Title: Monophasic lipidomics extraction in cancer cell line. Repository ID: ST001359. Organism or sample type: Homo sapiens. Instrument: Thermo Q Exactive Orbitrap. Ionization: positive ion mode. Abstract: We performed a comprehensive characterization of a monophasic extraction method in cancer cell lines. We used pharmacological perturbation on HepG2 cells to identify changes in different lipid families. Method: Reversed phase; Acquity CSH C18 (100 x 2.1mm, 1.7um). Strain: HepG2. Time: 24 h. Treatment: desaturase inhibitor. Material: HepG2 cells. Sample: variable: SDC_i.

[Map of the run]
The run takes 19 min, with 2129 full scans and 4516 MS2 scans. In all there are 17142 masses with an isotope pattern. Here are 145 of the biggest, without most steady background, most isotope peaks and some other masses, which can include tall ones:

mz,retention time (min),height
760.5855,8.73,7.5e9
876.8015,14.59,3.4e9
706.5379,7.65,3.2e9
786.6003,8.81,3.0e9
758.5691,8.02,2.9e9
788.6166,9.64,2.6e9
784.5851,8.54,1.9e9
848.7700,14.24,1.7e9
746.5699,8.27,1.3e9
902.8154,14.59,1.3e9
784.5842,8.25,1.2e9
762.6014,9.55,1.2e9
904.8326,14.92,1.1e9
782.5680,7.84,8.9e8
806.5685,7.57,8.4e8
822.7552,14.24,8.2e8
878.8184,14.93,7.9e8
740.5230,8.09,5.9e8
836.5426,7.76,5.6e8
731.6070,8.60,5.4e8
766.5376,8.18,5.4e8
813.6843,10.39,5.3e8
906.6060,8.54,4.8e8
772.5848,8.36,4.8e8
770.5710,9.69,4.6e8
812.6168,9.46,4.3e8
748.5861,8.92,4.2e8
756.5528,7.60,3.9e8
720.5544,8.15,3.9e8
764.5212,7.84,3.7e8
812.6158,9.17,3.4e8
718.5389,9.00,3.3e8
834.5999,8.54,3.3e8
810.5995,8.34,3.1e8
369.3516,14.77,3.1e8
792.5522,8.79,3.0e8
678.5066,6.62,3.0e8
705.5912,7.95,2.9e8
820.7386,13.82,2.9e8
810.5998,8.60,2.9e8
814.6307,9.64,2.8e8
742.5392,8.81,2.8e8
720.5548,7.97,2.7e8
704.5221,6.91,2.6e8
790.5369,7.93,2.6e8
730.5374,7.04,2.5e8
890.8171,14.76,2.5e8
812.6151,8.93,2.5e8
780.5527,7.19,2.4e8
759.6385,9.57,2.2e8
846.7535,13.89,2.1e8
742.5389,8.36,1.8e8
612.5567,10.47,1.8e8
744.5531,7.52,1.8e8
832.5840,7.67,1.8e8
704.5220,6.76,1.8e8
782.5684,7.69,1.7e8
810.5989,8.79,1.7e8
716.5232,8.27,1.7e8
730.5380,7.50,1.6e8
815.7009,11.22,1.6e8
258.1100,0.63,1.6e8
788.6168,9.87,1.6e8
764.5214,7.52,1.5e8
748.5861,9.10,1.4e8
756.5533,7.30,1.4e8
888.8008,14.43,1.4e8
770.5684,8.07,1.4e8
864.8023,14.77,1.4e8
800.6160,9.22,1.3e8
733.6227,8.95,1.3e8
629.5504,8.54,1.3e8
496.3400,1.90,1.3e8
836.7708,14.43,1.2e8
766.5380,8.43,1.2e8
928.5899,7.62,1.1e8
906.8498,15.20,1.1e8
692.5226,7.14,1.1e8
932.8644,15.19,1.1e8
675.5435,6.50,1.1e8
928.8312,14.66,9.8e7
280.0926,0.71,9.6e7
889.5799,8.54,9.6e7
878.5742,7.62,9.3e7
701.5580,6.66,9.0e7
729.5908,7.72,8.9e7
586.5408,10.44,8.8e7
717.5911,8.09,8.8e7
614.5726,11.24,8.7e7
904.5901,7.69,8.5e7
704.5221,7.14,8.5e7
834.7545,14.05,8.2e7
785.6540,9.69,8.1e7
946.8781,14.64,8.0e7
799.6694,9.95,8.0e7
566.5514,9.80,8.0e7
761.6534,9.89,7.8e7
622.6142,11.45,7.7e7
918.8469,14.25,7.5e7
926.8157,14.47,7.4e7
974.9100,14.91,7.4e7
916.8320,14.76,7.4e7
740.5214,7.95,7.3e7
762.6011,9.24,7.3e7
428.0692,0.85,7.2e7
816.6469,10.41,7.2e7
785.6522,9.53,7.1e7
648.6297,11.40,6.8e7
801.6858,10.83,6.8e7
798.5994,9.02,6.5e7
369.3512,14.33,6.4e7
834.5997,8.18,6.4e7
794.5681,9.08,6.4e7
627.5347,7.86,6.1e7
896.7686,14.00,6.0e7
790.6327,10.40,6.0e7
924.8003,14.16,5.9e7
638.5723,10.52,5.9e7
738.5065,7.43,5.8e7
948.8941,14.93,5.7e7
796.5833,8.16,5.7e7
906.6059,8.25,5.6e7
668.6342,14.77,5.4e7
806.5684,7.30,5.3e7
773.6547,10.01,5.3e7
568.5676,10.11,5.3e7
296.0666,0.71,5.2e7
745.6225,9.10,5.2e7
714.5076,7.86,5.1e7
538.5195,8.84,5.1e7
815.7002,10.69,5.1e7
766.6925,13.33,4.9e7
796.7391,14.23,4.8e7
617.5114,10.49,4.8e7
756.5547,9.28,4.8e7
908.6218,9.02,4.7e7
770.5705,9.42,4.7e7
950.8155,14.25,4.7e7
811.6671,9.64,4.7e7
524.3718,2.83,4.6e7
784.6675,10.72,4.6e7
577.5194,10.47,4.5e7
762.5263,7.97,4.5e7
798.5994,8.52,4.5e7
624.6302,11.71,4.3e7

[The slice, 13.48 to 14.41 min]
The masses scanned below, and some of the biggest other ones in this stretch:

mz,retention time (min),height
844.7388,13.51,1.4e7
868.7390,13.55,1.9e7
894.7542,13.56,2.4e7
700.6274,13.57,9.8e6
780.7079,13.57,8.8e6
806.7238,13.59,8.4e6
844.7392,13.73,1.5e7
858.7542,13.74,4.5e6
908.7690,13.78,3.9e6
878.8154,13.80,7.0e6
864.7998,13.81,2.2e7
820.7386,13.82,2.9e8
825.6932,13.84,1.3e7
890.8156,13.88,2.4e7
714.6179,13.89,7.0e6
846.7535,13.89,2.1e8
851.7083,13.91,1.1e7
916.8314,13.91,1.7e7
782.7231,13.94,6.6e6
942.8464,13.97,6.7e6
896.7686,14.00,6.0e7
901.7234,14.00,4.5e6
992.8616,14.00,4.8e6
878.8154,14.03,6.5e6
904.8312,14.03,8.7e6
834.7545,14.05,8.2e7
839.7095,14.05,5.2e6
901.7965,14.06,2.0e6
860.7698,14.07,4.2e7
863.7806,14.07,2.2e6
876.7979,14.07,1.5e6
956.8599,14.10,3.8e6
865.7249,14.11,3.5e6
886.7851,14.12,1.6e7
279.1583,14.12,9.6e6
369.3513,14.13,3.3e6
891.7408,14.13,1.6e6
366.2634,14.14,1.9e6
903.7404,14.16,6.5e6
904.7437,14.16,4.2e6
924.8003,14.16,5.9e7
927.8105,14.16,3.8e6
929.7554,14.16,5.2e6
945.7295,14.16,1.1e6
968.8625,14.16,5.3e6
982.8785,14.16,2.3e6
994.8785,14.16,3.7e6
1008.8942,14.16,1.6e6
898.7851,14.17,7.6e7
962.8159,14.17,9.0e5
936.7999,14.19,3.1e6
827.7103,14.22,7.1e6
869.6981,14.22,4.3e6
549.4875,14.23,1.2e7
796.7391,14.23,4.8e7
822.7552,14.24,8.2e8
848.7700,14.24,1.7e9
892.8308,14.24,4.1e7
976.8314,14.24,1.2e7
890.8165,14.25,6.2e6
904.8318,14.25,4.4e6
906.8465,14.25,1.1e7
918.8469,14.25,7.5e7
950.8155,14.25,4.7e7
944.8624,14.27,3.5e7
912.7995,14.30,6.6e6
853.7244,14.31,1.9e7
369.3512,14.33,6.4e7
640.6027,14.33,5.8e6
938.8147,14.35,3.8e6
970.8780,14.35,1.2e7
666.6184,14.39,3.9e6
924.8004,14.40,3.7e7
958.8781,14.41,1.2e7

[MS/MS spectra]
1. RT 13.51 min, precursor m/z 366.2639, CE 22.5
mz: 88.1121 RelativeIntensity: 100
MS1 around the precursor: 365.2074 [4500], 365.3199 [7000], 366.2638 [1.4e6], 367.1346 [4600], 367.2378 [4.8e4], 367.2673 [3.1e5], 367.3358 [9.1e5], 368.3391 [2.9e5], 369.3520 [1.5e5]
Tentative composition C21H36NO4+. This scan alone may not settle the call. Estimated probability 0.77.
Ranked candidates for C21H32O4 [M+NH4]+: CC(=O)C1(O)CCC2C3CCC4CC(O)CCC4(C)C3C(=O)CC21C, p=10%; something else, p=90%
Assigned peaks: 88.1121 = C5H14N+

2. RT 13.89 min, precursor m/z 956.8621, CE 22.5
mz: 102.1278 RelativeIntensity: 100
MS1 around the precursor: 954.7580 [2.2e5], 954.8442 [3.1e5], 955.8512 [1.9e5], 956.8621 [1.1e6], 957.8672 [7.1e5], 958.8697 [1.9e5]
Tentative composition C61H114NO6+. Estimated probability 0.72.

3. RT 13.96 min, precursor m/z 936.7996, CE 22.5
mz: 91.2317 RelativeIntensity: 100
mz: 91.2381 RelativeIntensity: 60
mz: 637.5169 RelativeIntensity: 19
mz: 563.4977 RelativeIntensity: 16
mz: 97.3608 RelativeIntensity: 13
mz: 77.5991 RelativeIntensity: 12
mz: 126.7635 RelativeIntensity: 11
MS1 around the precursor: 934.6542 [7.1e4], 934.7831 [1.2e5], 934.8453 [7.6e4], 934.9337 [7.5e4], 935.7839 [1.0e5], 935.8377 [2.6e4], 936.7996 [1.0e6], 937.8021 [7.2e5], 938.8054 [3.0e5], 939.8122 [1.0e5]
Tentative composition C60H106NO6+. This scan alone may not settle the call. Much of the strong signal is not assigned to this ion.

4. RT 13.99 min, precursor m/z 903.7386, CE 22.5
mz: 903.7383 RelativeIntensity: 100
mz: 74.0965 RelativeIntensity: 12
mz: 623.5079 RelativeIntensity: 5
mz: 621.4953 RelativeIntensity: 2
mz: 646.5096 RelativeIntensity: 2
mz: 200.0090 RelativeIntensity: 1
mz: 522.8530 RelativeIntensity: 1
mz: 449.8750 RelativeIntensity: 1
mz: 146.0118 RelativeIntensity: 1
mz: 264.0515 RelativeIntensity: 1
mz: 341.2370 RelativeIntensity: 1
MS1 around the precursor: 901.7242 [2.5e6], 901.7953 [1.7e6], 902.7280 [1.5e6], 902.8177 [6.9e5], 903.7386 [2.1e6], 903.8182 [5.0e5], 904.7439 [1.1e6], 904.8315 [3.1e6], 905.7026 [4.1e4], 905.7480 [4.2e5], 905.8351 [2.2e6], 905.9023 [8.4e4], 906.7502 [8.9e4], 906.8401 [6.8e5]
Composition C57H100NaO6+; not identified further. This scan alone may not settle the call.

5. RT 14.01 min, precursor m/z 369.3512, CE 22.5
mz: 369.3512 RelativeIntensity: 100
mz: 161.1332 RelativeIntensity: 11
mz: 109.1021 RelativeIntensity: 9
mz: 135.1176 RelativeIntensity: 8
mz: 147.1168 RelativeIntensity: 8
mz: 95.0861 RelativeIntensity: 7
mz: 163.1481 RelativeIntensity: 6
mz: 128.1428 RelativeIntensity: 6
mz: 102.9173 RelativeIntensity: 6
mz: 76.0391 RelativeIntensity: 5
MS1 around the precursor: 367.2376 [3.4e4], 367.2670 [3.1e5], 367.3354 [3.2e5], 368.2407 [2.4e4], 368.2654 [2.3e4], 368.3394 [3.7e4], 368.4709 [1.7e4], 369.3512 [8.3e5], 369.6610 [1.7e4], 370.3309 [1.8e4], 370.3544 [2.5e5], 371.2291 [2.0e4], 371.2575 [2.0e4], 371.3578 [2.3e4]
Tentatively Cholesterol, CC(C)CCCC(C)C1CCC2C3CC=C4CC(O)CCC4(C)C3CCC12C or a related isomer (C27H46O, [M+H-H2O]+). Estimated probability 0.53. Likely class: Steroids and steroid derivatives.
Ranked candidates: Cholesterol, CC(C)CCCC(C)C1CCC2C3CC=C4CC(O)CCC4(C)C3CCC12C as [M+H-H2O]+, p=20%; CC(C)=CCCC(C)C1CCC2C3CC=C4CCCCC4(C)C3CCC12C as [M+H]+, p=11%; CCCCCCC(C)C1CCC2C3CC=C4CC(O)CCC4(C)C3CCC12C as [M+H-H2O]+, p=6%; 5beta-cholestane-3alpha,7alpha-diol, CC(C)CCCC(C)C1CCC2C3C(O)CC4CC(O)CCC4(C)C3CCC12C as [M+H-2H2O]+, p=5%; CC(CCC(C)(C)C)C1CCC2C3CC=C4CC(O)CCC4(C)C3CCC12C as [M+H-H2O]+, p=3%; something else, p=55%
Assigned peaks: 369.3512 = precursor; 163.1481 = C12H19+; 161.1332 = C12H17+; 147.1168 = C11H15+; 135.1176 = C10H15+; 109.1021 = C8H13+; 95.0861 = C7H11+

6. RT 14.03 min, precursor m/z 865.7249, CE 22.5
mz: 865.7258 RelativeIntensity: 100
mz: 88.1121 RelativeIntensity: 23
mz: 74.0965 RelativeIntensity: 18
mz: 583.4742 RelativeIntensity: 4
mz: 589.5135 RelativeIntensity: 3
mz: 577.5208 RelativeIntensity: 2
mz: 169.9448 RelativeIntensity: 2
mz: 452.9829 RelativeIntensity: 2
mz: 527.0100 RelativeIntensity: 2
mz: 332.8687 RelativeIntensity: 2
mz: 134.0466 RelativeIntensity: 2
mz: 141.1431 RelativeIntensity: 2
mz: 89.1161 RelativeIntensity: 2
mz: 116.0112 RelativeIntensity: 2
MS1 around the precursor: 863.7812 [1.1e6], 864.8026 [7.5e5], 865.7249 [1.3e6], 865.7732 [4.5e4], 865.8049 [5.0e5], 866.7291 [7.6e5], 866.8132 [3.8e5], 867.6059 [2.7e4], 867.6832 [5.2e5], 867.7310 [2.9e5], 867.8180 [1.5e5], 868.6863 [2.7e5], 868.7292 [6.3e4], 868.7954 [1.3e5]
Composition C54H98NaO6+; not identified further. This ion alone may not settle the call.

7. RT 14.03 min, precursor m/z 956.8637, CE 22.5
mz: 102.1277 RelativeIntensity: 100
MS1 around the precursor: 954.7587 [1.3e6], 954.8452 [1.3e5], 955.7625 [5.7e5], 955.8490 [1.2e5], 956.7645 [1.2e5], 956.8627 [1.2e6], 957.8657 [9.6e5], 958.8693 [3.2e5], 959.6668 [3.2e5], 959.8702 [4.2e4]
Tentative composition C61H114NO6+. Estimated probability 0.75. Likely class: Glycerolipids.

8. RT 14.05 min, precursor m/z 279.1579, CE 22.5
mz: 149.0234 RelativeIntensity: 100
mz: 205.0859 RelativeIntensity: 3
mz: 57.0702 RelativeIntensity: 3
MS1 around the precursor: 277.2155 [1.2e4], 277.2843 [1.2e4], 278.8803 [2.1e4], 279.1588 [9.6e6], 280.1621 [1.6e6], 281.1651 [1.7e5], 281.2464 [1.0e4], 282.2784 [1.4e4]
Tentatively Dibutyl phthalate, CCCCOC(=O)c1ccccc1C(=O)OCCCC or a related isomer (C16H22O4, [M+H]+). Estimated probability 0.57. Likely class: Benzene and substituted derivatives.
Ranked candidates for C16H22O4 [M+H]+: Dibutyl phthalate, CCCCOC(=O)c1ccccc1C(=O)OCCCC, p=44%; Diisobutyl phthalate, CC(C)COC(=O)c1ccccc1C(=O)OCC(C)C, p=8%; Octyl hydrogen phthalate, CCCCCCCCOC(=O)c1ccccc1C(=O)O, p=4%; something else, p=44%
Assigned peaks: 149.0234 = C8H5O3+

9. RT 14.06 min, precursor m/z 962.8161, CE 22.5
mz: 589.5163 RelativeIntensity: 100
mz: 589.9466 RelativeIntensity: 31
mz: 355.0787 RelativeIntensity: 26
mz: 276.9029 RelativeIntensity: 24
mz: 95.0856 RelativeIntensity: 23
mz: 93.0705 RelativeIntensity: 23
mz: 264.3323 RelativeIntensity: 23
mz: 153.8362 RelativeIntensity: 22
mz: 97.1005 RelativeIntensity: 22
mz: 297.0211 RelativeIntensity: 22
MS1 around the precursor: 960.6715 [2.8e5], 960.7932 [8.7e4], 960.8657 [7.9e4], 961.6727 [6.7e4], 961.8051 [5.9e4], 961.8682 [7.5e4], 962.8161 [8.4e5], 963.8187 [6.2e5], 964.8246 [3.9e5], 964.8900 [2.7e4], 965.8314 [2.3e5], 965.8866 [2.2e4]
C62H108NO6+; most likely C62H104O6 as [M+NH4]+. No structure assigned. Estimated probability 0.76. Likely class: Glycerolipids.
Assigned peaks: 589.5163 = C38H69O4+; 97.1005 = C7H13+; 95.0856 = C7H11+; 93.0705 = C7H9+

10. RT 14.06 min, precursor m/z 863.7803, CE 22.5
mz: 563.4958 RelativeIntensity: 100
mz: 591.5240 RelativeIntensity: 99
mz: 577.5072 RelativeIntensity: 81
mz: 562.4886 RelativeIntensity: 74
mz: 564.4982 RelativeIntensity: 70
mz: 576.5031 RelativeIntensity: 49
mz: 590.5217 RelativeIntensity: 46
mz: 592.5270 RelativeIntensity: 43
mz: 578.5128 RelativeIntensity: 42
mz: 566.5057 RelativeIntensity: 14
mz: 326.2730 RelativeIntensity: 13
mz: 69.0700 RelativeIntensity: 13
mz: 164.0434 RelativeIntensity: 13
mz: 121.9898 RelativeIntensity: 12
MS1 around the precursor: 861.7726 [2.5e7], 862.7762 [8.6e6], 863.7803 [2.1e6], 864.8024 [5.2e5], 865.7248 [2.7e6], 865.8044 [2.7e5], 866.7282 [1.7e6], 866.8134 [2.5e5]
Composition C53H103N2O6+; not identified further. This ion alone may not settle the call. Estimated probability 0.93.
Assigned peaks: 591.5240 = C37H69NO4+•; 578.5128 = C36H68NO4+; 577.5072 = C36H67NO4+•; 564.4982 = C35H66NO4+; 326.2730 = C22H34N2+•; 69.0700 = C5H9+

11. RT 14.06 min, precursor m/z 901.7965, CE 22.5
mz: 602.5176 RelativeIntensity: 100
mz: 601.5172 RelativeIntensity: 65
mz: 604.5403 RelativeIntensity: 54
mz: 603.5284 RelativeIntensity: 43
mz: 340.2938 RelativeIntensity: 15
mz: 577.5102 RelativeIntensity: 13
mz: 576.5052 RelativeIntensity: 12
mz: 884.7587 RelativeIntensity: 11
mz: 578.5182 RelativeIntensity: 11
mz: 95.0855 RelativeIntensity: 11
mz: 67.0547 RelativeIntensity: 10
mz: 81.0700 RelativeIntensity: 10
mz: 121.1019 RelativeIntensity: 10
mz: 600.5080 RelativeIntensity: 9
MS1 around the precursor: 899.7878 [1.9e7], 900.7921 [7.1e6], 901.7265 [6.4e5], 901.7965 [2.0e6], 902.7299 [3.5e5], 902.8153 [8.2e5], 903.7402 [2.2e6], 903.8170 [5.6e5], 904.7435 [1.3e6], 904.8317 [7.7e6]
Tentative composition C56H105N2O6+. This ion alone may not settle the call. Estimated probability 0.89.
Assigned peaks: 603.5284 = C34H71N2O6+; 602.5176 = C38H68NO4+; 121.1019 = C9H13+; 95.0855 = C7H11+; 81.0700 = C6H9+; 67.0547 = C5H7+

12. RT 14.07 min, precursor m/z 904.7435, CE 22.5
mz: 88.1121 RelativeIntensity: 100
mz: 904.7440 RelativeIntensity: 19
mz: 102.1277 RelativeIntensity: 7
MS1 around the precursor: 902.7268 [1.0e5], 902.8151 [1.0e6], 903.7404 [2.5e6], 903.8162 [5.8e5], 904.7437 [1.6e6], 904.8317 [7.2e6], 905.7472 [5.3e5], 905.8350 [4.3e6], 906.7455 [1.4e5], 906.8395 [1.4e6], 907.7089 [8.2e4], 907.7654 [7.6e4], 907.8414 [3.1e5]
Tentative composition C57H100NaO6+. The selected precursor is its M+1 isotope peak. The spectrum may be mixed.

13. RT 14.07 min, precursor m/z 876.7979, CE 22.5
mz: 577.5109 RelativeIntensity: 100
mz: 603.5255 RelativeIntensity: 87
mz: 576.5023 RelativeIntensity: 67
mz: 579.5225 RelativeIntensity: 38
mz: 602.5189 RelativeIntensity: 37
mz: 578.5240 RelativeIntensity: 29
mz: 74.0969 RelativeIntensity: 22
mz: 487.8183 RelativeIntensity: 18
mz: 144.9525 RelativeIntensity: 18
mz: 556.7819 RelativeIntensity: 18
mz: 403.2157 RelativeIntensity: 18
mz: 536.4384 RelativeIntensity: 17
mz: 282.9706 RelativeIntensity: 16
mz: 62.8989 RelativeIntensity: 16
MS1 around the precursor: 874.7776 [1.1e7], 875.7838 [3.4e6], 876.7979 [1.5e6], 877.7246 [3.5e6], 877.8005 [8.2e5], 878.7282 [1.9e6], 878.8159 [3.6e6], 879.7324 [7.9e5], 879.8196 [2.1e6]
Composition C55H106NO6+; not identified further.

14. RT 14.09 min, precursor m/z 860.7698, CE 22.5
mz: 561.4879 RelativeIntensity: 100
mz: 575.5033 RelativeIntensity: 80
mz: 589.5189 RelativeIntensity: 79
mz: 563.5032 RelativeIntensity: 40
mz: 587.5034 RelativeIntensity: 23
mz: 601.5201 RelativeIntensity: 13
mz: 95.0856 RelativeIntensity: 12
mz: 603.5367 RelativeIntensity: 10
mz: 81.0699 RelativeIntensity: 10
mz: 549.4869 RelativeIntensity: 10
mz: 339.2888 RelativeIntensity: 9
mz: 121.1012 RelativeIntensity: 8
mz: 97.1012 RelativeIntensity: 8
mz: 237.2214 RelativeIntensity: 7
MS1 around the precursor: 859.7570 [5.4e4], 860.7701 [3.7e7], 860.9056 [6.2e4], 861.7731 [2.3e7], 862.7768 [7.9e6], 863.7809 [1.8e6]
Lipid: TG 51:3 (C54H98O6, [M+NH4]+).
Assigned peaks: 603.5367 = C39H71O4+; 601.5201 = C39H69O4+; 589.5189 = C38H69O4+; 587.5034 = C38H67O4+; 575.5033 = C37H67O4+; 563.5032 = C36H67O4+; 561.4879 = C36H65O4+; 549.4869 = C35H65O4+; 339.2888 = C21H39O3+; 237.2214 = C16H29O+; 121.1012 = C9H13+; 97.1012 = C7H13+; 95.0856 = C7H11+; 81.0699 = C6H9+

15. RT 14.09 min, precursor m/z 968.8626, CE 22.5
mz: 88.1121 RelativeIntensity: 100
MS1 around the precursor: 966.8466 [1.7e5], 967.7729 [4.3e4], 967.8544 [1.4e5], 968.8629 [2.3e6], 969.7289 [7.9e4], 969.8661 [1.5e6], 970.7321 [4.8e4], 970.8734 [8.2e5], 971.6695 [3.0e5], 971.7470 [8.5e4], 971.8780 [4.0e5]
Tentative composition C62H114NO6+. Estimated probability 0.56.

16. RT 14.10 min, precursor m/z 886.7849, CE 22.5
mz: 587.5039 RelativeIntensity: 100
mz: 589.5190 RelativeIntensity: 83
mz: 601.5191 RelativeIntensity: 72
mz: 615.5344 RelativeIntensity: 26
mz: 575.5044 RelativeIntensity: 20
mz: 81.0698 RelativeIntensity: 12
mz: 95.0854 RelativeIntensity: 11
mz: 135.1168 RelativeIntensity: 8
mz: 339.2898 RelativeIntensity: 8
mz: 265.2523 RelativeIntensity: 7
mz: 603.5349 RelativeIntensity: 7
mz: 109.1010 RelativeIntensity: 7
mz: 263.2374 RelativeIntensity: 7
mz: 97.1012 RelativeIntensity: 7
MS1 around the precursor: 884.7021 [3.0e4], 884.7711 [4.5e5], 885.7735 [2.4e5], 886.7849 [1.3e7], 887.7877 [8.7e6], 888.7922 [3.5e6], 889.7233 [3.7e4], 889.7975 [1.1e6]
Lipid: TG 53:4 (C56H100O6, [M+NH4]+).
Assigned peaks: 615.5344 = C40H71O4+; 603.5349 = C39H71O4+; 601.5191 = C39H69O4+; 589.5190 = C38H69O4+; 587.5039 = C38H67O4+; 575.5044 = C37H67O4+; 339.2898 = C21H39O3+; 265.2523 = C18H33O+; 263.2374 = C18H31O+; 135.1168 = C10H15+; 109.1010 = C8H13+; 97.1012 = C7H13+; 95.0854 = C7H11+; 81.0698 = C6H9+

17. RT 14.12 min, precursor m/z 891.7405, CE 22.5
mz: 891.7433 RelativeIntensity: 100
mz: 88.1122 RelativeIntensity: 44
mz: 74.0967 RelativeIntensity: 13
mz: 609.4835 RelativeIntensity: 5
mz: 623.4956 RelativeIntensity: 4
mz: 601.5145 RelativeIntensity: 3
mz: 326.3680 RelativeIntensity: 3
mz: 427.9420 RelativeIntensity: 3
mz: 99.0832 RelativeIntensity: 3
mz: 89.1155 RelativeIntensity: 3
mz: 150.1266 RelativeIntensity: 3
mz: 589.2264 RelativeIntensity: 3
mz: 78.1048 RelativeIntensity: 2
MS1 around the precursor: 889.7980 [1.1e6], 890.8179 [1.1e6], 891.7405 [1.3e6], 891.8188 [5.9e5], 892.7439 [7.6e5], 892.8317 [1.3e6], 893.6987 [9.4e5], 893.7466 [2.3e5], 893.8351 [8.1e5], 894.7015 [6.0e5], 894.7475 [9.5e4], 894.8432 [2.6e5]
Appears at about the same time as scan 16, and together they fit one molecule, C56H100O6, as [M+NH4]+ there and [M+Na]+ here. The ion is then C56H100NaO6+.

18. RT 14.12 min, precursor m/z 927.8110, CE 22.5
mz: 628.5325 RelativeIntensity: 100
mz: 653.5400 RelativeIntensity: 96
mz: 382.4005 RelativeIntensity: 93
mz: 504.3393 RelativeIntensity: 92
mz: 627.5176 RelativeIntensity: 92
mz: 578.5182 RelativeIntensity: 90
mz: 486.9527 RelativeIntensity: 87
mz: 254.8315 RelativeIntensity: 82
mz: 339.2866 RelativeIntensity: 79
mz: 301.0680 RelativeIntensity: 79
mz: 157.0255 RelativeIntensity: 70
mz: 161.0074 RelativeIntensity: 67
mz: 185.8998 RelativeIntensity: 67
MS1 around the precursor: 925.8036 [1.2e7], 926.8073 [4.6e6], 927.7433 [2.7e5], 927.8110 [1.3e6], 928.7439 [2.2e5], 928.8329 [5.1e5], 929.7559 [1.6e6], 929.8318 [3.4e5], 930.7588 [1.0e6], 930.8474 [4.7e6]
Composition C58H107N2O6+; not identified further. This ion alone may not settle the call.

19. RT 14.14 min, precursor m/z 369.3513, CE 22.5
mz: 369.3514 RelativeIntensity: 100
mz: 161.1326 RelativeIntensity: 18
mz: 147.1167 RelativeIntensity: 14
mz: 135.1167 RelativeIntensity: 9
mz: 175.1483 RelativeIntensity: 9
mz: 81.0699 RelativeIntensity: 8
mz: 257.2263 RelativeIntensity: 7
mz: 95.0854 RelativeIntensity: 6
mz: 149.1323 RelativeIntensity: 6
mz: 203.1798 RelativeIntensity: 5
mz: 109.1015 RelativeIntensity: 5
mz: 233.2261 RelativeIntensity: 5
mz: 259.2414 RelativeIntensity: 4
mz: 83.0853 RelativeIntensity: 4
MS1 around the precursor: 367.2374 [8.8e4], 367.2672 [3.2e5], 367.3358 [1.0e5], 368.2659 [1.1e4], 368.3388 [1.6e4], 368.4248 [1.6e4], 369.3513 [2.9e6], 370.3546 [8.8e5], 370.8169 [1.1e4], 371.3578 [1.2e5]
Composition C27H45+; not identified further. Estimated probability 1.00. Likely class: Steroids and steroid derivatives.
Assigned peaks: 369.3514 = precursor; 259.2414 = C19H31+; 257.2263 = C19H29+; 233.2261 = C17H29+; 203.1798 = C15H23+; 175.1483 = C13H19+; 161.1326 = C12H17+; 149.1323 = C11H17+; 147.1167 = C11H15+; 135.1167 = C10H15+; 109.1015 = C8H13+; 95.0854 = C7H11+; 83.0853 = C6H11+; 81.0699 = C6H9+

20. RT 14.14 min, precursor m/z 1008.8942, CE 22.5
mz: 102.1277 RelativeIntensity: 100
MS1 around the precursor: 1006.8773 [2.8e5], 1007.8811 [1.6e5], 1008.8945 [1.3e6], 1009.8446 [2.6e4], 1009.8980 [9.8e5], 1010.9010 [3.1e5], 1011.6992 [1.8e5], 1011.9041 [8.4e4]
Tentative composition C65H118NO6+. Estimated probability 0.70.

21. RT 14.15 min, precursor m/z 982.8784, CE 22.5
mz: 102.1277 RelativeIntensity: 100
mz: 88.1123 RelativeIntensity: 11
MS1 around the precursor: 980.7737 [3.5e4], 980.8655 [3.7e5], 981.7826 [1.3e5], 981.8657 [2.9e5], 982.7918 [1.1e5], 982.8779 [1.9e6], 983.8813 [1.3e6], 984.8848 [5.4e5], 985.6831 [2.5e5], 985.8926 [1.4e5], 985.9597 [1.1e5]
Tentative composition C63H116NO6+. This scan alone may not settle the call. Estimated probability 0.70.

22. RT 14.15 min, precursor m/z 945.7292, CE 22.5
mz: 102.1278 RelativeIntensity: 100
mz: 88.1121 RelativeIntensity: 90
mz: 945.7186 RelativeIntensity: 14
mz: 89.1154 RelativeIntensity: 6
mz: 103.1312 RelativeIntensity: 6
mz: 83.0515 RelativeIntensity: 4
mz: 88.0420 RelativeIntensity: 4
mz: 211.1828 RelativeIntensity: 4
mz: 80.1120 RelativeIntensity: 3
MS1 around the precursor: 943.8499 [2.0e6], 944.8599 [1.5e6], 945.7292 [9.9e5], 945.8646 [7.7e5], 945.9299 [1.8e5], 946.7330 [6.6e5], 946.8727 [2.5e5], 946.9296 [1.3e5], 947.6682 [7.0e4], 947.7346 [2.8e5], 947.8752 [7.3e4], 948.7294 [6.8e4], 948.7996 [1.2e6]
Small ions: 102.1278 C6H16N+, 88.1121 C5H14N+. Formula: undetermined. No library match.

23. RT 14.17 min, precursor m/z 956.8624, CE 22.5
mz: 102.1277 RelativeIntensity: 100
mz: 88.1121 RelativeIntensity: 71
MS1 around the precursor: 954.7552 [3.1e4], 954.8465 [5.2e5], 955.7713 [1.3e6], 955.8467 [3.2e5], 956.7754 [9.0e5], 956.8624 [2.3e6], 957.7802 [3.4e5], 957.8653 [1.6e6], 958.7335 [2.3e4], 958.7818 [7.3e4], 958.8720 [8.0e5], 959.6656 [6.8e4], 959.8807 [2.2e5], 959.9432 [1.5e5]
Tentative composition C61H114NO6+. Estimated probability 0.72.

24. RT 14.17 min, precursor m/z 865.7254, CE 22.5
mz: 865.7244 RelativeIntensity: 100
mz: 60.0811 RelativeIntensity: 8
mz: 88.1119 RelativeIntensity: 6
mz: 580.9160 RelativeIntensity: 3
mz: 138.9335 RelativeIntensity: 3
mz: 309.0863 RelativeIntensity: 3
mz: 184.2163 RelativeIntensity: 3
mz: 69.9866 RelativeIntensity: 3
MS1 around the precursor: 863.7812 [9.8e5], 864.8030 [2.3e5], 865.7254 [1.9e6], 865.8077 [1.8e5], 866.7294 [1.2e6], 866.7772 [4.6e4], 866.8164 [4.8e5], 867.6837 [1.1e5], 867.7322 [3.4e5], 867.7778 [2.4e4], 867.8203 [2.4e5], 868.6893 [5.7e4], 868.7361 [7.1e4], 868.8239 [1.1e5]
Comes out with scan 14, and together they fit one molecule, C54H98O6, as [M+NH4]+ there and [M+Na]+ here. The ion is then C54H98NaO6+.

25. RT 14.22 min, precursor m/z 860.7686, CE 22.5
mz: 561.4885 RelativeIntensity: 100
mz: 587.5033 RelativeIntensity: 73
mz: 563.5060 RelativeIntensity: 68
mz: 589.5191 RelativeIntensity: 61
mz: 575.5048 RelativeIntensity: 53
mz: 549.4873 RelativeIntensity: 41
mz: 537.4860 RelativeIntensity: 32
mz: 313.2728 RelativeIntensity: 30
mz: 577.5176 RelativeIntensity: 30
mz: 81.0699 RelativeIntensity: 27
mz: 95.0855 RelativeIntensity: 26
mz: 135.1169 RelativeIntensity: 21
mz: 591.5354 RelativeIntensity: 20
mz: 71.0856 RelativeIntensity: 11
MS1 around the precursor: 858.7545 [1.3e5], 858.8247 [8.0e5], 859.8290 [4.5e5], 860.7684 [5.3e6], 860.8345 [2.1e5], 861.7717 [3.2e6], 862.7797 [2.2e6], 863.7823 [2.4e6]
[M+NH4]+ of TG 51:3, C54H98O6 (rule-based lipid annotation). Sum composition; the individual chains are not resolved.
Assigned peaks: 591.5354 = C38H71O4+; 589.5191 = C38H69O4+; 587.5033 = C38H67O4+; 577.5176 = C37H69O4+; 575.5048 = C37H67O4+; 563.5060 = C36H67O4+; 561.4885 = C36H65O4+; 549.4873 = C35H65O4+; 537.4860 = C34H65O4+; 313.2728 = C19H37O3+; 135.1169 = C10H15+; 95.0855 = C7H11+; 81.0699 = C6H9+; 71.0856 = C5H11+

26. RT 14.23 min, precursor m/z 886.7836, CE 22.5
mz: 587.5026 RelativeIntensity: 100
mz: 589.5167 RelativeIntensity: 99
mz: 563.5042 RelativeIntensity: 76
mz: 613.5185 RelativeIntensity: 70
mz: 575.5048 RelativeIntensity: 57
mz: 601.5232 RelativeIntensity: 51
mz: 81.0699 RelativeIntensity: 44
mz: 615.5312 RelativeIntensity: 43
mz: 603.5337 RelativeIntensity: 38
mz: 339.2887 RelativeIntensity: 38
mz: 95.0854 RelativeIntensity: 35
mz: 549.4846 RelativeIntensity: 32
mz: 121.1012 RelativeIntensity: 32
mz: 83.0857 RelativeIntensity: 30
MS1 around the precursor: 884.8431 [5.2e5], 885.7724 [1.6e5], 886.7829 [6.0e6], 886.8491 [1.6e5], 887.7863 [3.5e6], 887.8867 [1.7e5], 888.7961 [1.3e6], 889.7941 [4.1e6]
Level 3: TG 53:4 | C56H100O6 | [M+NH4]+.
Assigned peaks: 615.5312 = C40H71O4+; 613.5185 = C40H69O4+; 603.5337 = C39H71O4+; 589.5167 = C38H69O4+; 587.5026 = C38H67O4+; 575.5048 = C37H67O4+; 563.5042 = C36H67O4+; 549.4846 = C35H65O4+; 339.2887 = C21H39O3+; 121.1012 = C9H13+; 95.0854 = C7H11+; 83.0857 = C6H11+; 81.0699 = C6H9+

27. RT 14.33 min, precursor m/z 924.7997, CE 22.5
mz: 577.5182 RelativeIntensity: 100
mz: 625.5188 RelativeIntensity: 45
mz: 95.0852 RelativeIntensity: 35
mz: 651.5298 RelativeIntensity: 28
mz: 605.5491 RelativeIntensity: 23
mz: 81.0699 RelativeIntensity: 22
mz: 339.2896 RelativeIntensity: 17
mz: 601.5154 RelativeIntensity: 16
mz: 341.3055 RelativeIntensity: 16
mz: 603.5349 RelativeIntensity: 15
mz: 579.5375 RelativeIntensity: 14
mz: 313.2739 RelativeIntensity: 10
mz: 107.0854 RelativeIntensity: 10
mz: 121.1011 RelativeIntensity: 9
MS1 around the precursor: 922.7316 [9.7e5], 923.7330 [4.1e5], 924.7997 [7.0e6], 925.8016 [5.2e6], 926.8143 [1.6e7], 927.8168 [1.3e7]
Lipid: TG 56:6 (C59H102O6, [M+NH4]+). Only the total of carbons and double bonds is known.
Assigned peaks: 625.5188 = C41H69O4+; 605.5491 = C39H73O4+; 603.5349 = C39H71O4+; 601.5154 = C39H69O4+; 577.5182 = C37H69O4+; 341.3055 = C21H41O3+; 339.2896 = C21H39O3+; 313.2739 = C19H37O3+; 121.1011 = C9H13+; 107.0854 = C8H11+; 95.0852 = C7H11+; 81.0699 = C6H9+

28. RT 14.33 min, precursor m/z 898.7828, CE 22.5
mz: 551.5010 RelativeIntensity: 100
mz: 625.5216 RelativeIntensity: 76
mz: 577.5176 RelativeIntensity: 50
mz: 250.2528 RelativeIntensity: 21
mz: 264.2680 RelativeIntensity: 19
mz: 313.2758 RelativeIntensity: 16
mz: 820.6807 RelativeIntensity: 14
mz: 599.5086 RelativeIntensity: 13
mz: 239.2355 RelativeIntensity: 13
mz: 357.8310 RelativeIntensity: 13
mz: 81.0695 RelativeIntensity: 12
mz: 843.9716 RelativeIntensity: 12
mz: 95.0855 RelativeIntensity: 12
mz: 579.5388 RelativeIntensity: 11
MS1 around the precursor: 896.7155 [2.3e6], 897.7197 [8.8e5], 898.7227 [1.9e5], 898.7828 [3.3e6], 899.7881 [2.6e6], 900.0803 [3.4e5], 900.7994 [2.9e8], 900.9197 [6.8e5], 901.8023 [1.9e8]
Composition C57H104NO6+; not identified further. Estimated probability 1.00. Likely class: Glycerolipids.
Assigned peaks: 625.5216 = C41H69O4+; 579.5388 = C40H69NO+•; 577.5176 = C37H69O4+; 551.5010 = C35H67O4+; 313.2758 = C22H35N+•; 264.2680 = C18H34N+; 250.2528 = C17H32N+; 239.2355 = C16H31O+; 95.0855 = C7H11+; 81.0695 = C6H9+

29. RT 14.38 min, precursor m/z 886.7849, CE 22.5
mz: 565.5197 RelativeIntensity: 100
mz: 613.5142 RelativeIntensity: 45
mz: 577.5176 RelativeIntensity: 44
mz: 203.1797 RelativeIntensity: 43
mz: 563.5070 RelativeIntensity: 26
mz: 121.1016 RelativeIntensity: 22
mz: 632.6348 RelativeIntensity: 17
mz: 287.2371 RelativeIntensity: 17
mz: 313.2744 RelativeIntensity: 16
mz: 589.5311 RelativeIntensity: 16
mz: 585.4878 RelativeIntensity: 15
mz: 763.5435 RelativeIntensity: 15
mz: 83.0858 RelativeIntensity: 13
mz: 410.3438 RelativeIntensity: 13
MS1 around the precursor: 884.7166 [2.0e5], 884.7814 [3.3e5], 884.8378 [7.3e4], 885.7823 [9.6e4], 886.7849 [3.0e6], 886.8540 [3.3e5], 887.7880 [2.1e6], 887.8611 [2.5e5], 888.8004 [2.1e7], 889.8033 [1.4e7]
C56H104NO6+; most likely C56H100O6 as [M+NH4]+. No structure assigned. Estimated probability 0.95. Likely class: Glycerolipids.
Assigned peaks: 632.6348 = C42H82NO2+; 585.4878 = C38H65O4+; 577.5176 = C37H69O4+; 565.5197 = C36H69O4+; 410.3438 = C28H44NO+; 313.2744 = C19H37O3+; 287.2371 = C20H31O+; 203.1797 = C15H23+; 121.1016 = C9H13+; 83.0858 = C6H11+

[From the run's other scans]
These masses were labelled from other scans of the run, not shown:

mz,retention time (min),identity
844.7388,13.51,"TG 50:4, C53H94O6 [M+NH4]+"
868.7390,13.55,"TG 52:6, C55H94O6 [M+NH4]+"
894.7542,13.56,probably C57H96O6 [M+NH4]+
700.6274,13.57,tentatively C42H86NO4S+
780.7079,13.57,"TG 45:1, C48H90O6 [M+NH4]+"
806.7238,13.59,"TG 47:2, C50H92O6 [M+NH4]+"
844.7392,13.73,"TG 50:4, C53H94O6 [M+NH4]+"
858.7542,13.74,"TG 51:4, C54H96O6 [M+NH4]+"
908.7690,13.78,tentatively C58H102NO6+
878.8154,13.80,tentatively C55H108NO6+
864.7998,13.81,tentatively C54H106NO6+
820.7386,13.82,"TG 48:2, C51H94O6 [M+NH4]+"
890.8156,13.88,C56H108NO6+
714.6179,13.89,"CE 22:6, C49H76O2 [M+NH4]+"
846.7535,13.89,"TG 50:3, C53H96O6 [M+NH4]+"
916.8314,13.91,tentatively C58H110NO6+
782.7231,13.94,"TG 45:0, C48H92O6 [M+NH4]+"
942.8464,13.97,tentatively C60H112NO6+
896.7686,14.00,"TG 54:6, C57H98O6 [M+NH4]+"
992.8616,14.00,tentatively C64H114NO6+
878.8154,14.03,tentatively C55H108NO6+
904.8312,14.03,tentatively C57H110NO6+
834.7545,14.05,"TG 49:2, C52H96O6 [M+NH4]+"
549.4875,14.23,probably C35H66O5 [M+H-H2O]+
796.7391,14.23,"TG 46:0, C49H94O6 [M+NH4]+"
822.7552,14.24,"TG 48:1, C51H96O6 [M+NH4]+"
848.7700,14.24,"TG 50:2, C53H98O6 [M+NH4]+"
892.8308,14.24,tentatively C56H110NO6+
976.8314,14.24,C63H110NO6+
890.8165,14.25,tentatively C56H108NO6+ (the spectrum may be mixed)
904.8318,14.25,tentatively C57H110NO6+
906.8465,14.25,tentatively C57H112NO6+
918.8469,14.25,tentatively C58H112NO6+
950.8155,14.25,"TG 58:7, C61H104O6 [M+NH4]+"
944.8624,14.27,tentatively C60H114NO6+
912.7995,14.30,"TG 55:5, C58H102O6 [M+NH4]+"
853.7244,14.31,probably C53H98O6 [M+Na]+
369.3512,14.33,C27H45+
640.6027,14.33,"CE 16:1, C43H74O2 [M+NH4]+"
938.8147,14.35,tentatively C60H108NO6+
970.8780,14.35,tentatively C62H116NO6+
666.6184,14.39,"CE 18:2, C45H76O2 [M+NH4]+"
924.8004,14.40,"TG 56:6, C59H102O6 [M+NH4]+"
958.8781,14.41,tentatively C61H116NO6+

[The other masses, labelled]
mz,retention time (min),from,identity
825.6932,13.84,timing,probably [M+Na]+ of the molecule that gives 820.7386 (TG 48:2)
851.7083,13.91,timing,probably [M+Na]+ of the molecule that gives 846.7535 (TG 50:3)
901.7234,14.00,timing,probably [M+Na]+ of the molecule that gives 896.7686 (TG 54:6)
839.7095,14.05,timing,probably [M+Na]+ of the molecule that gives 834.7545 (TG 49:2)
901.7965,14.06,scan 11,tentatively C56H105N2O6+
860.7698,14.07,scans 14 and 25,"TG 51:3, C54H98O6 [M+NH4]+"
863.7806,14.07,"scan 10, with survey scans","probably an isotope peak of 860.7698, and not the ion that its scan alone suggests"
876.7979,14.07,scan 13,probably C55H106NO6+
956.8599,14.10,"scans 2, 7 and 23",tentatively C61H114NO6+
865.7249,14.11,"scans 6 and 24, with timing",probably [M+Na]+ of the molecule that gives 860.7698 (TG 51:3)
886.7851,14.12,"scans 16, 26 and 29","TG 53:4, C56H100O6 [M+NH4]+"
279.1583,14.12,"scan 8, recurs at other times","tentatively Dibutyl phthalate or an isomer, C16H22O4 [M+H]+, usually a lab contaminant (perhaps background, or a peak's tail)"
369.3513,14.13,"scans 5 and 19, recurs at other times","tentatively Cholesterol or an isomer, C27H46O [M+H-H2O]+ (perhaps background, or a peak's tail)"
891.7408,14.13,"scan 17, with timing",probably [M+Na]+ of the molecule that gives 886.7851 (TG 53:4)
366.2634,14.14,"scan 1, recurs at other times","tentatively C21H36NO4+ (perhaps background, or a peak's tail)"
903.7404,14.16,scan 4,probably C57H100NaO6+
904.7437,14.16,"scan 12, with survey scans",probably an isotope peak of 903.7404
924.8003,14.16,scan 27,"TG 56:6, C59H102O6 [M+NH4]+"
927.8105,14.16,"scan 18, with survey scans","probably an isotope peak of 924.8003, and not the ion that its scan alone suggests"
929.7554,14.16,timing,probably [M+Na]+ of the molecule that gives 924.8003 (TG 56:6)
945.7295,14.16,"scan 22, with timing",probably [M+K]+ of the molecule that gives 924.8003 (TG 56:6)
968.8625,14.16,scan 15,tentatively C62H114NO6+
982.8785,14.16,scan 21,tentatively C63H116NO6+
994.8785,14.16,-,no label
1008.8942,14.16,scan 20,tentatively C65H118NO6+
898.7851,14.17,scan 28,C57H104NO6+
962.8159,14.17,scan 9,probably C62H104O6 [M+NH4]+
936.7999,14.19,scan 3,tentatively C60H106NO6+ (the spectrum may be mixed)
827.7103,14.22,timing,probably [M+Na]+ of the molecule that gives 822.7552 (TG 48:1)
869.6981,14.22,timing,probably [M+K]+ of the molecule that gives 848.7700 (TG 50:2)

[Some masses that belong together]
- At 13.82 min, 2 masses probably come from one molecule, TG 48:2 (C51H94O6): 820.7386 [M+NH4]+ and 825.6932 [M+Na]+.
- At 13.89 min, 2 masses probably come from one molecule, TG 50:3 (C53H96O6): 846.7535 [M+NH4]+ and 851.7083 [M+Na]+.
- At 14.00 min, 2 masses probably come from one molecule, TG 54:6 (C57H98O6): 896.7686 [M+NH4]+ and 901.7234 [M+Na]+.
- At 14.05 min, 2 masses probably come from one molecule, TG 49:2 (C52H96O6): 834.7545 [M+NH4]+ and 839.7095 [M+Na]+.
- At 14.07 min, 2 masses probably come from one molecule, TG 51:3 (C54H98O6): 860.7698 [M+NH4]+ and 865.7249 [M+Na]+.
- At 14.12 min, 2 masses probably come from one molecule, TG 53:4 (C56H100O6): 886.7851 [M+NH4]+ and 891.7408 [M+Na]+.
- At 14.16 min, 3 masses probably come from one molecule, TG 56:6 (C59H102O6): 924.8003 [M+NH4]+, 929.7554 [M+Na]+ and 945.7295 [M+K]+.
- At 14.24 min, 2 masses probably come from one molecule, TG 50:2 (C53H98O6): 848.7700 [M+NH4]+ and 869.6981 [M+K]+.
- At 14.24 min, 2 masses probably come from one molecule, TG 48:1 (C51H96O6): 822.7552 [M+NH4]+ and 827.7103 [M+Na]+.